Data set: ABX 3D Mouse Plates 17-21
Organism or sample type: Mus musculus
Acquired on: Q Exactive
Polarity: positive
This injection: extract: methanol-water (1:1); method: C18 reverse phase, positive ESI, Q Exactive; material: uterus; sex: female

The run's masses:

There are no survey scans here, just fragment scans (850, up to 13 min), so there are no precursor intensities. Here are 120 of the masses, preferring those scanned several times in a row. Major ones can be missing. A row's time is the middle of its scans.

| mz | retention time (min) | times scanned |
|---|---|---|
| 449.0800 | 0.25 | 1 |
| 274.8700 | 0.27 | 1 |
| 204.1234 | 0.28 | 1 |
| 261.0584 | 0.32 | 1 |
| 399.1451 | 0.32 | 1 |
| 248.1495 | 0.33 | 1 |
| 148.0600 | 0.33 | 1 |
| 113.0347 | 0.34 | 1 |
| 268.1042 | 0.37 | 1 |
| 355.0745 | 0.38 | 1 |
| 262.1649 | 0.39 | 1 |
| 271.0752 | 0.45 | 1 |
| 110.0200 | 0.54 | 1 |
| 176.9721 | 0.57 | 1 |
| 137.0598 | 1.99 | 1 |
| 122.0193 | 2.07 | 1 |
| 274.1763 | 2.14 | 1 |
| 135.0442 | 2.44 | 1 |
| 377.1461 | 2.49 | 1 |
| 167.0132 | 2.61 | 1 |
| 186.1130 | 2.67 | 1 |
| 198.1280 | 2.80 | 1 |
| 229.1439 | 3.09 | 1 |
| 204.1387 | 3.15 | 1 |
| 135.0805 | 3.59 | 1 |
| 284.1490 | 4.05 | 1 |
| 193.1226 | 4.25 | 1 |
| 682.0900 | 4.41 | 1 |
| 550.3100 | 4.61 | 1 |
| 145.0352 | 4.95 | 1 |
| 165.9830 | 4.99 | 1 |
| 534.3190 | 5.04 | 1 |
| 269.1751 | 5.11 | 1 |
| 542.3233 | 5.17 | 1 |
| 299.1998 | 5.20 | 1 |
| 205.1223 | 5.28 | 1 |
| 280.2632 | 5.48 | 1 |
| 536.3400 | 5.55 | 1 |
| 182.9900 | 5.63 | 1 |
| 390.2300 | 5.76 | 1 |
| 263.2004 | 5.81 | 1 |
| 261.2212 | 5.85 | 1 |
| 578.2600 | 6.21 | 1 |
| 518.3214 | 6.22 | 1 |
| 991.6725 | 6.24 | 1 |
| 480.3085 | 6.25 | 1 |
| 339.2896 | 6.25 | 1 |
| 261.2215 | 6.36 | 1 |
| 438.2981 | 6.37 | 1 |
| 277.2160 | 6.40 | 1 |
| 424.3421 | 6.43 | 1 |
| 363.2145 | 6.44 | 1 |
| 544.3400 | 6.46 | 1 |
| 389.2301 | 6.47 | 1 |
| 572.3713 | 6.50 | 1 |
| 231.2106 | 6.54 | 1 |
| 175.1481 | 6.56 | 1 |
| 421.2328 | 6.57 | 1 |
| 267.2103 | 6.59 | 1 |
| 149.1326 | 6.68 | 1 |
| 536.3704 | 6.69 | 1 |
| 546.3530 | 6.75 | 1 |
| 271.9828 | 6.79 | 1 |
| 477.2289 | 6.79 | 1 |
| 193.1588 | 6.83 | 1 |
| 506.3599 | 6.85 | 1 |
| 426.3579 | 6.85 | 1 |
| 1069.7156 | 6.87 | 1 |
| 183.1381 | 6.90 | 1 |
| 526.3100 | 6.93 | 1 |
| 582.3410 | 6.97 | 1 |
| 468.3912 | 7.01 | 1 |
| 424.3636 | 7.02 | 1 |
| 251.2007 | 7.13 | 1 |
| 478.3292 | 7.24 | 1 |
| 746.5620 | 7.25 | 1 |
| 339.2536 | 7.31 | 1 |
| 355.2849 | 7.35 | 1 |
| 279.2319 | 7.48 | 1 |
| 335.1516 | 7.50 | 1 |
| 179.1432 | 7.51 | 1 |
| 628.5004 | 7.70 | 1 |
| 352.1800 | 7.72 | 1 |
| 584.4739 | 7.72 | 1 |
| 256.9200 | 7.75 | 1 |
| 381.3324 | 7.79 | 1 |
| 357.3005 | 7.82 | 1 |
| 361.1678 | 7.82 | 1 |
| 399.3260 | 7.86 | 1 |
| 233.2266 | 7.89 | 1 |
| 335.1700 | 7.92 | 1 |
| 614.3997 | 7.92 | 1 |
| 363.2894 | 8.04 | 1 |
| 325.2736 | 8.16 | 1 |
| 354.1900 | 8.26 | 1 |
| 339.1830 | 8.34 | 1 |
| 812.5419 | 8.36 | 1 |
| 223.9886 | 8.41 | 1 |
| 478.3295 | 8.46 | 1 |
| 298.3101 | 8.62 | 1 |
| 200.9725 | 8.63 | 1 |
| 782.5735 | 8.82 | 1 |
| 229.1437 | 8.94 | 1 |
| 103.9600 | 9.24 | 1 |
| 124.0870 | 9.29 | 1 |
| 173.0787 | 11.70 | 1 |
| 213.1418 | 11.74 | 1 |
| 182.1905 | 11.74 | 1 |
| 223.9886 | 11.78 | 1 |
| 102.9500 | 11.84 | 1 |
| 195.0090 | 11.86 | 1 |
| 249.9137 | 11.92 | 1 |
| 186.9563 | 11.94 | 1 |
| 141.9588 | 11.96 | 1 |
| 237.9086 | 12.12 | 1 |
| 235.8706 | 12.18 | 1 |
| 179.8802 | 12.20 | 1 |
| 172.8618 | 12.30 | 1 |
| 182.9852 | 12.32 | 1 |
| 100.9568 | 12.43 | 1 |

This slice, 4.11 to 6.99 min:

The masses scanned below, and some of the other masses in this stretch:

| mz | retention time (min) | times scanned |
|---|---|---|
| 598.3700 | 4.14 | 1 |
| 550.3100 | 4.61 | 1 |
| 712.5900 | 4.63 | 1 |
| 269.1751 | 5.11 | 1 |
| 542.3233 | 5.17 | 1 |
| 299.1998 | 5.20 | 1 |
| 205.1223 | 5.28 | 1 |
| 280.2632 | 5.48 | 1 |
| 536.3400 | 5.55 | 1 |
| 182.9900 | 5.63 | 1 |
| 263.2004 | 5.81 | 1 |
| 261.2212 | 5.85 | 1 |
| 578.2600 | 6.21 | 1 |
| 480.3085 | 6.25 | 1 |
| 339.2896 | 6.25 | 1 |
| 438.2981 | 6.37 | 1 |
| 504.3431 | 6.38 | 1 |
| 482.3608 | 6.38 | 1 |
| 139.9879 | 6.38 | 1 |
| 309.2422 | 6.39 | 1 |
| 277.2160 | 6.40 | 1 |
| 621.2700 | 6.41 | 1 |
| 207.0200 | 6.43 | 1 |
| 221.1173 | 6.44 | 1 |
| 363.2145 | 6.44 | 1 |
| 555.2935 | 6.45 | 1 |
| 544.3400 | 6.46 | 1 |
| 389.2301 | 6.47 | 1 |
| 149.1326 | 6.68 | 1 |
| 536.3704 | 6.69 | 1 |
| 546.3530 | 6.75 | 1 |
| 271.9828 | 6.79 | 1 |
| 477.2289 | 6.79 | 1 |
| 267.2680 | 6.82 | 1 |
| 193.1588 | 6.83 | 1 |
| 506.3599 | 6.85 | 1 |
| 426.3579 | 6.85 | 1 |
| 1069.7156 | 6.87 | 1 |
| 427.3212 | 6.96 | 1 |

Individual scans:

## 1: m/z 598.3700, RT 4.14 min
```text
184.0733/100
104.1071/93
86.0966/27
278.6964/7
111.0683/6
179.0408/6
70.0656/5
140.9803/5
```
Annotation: Ion C28H57NO10P+, likely [M+H]+ of C28H56NO10P; structure open. Class: Glycerophospholipids.
Peak assignments:
  70.0656: C4H8N+
  86.0966: C5H12N+
  104.1071: C5H14NO+
  184.0733: C5H15NO4P+

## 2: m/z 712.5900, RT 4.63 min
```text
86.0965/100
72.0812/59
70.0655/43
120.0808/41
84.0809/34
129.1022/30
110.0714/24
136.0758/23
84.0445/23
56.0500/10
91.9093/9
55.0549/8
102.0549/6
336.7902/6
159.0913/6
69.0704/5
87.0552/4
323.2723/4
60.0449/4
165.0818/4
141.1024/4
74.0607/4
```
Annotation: By mass alone: 159.0913 C10H11N2+, 136.0758 C8H10NO+, 129.1022 C6H13N2O+, 120.0808 C8H10N+, 110.0714 C5H8N3+, 102.0549 C4H8NO2+, 86.0965 C5H12N+, 84.0809 C5H10N+, 84.0445 C4H6NO+, 72.0812 C4H10N+, 70.0655 C4H8N+, 56.0500 C3H6N+, 55.0549 C4H7+. No formula scored well. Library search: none.

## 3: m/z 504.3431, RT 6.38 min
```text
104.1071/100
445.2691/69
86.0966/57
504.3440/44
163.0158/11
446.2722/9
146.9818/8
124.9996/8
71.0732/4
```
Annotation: Tentatively the lipid LPC O-16:0 (C24H52NO6P, [M+Na]+).
Peak assignments:
  86.0966: C5H12N+
  104.1071: C5H14NO+
  146.9818: C2H5NaO4P+
  445.2691: C21H43NaO6P+ loss of C3H9N
  504.3440: precursor

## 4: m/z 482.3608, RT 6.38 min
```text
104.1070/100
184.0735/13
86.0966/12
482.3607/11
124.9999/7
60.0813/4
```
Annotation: Elutes with scan 3, and the two masses fit one molecule, C24H52NO6P, as [M+Na]+ there and [M+H]+ here. Lipid LPC O-16:0 (C24H52NO6P, [M+H]+), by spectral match. Belongs to ether lysophosphatidylcholine.
Peak assignments:
  60.0813: C3H10N+
  86.0966: C5H12N+
  104.1070: C5H14NO+
  124.9999: C2H6O4P+
  184.0735: C5H15NO4P+
  482.3607: precursor

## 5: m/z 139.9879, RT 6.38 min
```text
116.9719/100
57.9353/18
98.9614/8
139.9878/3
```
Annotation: Likely inorganic or metal-containing ion. This scan alone may not settle the call.

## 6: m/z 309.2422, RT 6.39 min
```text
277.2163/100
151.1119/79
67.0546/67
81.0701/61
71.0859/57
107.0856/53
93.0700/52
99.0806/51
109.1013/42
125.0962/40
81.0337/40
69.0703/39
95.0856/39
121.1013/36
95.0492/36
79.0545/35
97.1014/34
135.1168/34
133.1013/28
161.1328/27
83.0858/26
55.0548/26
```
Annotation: Neutral losses: CH4O to 277.2163. By mass alone: 161.1328 C12H17+, 151.1119 C10H15O+, 135.1168 C10H15+, 133.1013 C10H13+, 125.0962 C8H13O+, 121.1013 C9H13+, 109.1013 C8H13+, 107.0856 C8H11+, 99.0806 C6H11O+, 97.1014 C7H13+, 95.0856 C7H11+, 95.0492 C6H7O+, 93.0700 C7H9+, 83.0858 C6H11+, 81.0701 C6H9+, 81.0337 C5H5O+, 79.0545 C6H7+, 71.0859 C5H11+, 69.0703 C5H9+, 67.0546 C5H7+, 55.0548 C4H7+. No formula scored well. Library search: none.

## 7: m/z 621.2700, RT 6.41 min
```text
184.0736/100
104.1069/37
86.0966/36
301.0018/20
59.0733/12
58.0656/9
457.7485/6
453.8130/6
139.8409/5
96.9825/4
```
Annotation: By mass alone: 104.1069 C5H14NO+, 86.0966 C5H12N+, 58.0656 C3H8N+. No formula scored well. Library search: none.

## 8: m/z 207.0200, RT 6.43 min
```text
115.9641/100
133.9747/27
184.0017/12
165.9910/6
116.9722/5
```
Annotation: Likely inorganic or metal-containing ion. This scan alone may not settle the call.

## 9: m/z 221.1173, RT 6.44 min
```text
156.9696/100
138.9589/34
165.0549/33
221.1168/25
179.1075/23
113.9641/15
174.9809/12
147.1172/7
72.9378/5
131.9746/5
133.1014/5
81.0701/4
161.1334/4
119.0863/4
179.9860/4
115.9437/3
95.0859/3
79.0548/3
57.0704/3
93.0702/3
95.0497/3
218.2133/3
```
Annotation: Composition C13H17O3+; not identified further. Some main peaks are unassigned, so the spectrum may be mixed.

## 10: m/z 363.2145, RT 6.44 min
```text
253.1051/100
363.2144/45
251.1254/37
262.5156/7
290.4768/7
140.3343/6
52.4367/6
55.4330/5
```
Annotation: Best ion formula, uncertain: C19H32NaO5+.
Peak assignments:
  251.1254: C12H20NaO4+
  253.1051: C11H18NaO5+
  363.2144: precursor

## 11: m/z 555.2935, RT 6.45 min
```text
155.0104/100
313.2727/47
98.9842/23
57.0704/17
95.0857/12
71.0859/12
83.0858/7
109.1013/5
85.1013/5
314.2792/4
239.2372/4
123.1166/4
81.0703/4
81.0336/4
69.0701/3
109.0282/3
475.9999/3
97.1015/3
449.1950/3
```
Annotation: Likely the lipid LPI 16:0 (C25H49O12P, [M+H-H2O]+).
Peak assignments:
  57.0704: C4H9+
  71.0859: C5H11+
  83.0858: C6H11+
  85.1013: C6H13+
  95.0857: C7H11+
  98.9842: H4O4P+
  109.1013: C8H13+
  155.0104: C3H8O5P+
  313.2727: C19H37O3+

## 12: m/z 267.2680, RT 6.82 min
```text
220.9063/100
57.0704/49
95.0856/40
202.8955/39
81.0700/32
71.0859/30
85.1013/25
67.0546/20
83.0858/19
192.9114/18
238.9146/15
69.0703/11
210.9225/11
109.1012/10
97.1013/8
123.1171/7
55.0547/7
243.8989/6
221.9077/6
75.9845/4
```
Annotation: Composition C18H35O+; not identified further. Class: Fatty Acyls.
Peak assignments:
  55.0547: C4H7+
  57.0704: C4H9+
  67.0546: C5H7+
  69.0703: C5H9+
  71.0859: C5H11+
  81.0700: C6H9+
  83.0858: C6H11+
  85.1013: C6H13+
  95.0856: C7H11+
  97.1013: C7H13+
  109.1012: C8H13+
  123.1171: C9H15+

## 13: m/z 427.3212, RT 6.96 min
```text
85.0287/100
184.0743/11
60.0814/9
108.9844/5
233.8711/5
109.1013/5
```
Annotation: By mass alone: 85.0287 C4H5O2+, 60.0814 C3H10N+. No formula scored well. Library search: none.

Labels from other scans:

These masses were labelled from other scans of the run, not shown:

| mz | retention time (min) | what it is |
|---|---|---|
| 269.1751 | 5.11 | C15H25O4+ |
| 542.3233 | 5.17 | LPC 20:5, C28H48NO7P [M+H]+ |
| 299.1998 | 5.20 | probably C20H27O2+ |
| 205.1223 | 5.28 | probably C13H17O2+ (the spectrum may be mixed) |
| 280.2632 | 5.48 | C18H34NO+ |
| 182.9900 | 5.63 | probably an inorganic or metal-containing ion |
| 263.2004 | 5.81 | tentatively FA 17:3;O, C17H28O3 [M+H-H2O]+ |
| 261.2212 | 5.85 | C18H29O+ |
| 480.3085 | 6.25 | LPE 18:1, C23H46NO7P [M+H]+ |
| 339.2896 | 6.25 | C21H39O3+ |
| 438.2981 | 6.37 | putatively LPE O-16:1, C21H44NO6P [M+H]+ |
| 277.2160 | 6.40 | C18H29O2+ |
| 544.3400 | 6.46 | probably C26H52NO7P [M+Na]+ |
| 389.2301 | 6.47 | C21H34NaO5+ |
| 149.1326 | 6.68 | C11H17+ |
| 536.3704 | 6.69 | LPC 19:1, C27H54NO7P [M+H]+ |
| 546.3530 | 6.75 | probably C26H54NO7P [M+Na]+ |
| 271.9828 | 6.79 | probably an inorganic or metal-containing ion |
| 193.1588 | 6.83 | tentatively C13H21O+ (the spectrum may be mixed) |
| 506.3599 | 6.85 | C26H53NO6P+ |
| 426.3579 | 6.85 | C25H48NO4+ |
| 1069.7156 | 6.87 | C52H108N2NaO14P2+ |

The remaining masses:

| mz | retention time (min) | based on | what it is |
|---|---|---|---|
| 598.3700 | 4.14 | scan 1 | probably C28H56NO10P [M+H]+ |
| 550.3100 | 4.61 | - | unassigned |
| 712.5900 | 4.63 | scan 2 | unassigned |
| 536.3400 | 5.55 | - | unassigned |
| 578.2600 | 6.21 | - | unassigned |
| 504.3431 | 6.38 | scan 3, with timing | probably [M+Na]+ of the molecule that gives 482.3608 (putatively LPC O-16:0) |
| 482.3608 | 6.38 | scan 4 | putatively LPC O-16:0, C24H52NO6P [M+H]+ |
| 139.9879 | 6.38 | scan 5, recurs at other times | probably an inorganic or metal-containing ion (perhaps background, or a peak's tail) |
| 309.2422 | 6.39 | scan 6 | unassigned |
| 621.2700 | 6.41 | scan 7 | unassigned |
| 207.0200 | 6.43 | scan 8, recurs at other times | probably an inorganic or metal-containing ion (perhaps background, or a peak's tail) |
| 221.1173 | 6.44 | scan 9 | probably C13H17O3+ (the spectrum may be mixed) |
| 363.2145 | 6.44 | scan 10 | tentatively C19H32NaO5+ |
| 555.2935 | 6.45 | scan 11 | likely LPI 16:0, C25H49O12P [M+H-H2O]+ |
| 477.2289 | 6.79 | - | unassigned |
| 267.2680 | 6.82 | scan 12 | C18H35O+ |
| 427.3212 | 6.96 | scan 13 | unassigned |

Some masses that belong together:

- At 6.38 min, 2 masses probably come from one molecule, putatively LPC O-16:0 (C24H52NO6P): 482.3608 [M+H]+ and 504.3431 [M+Na]+.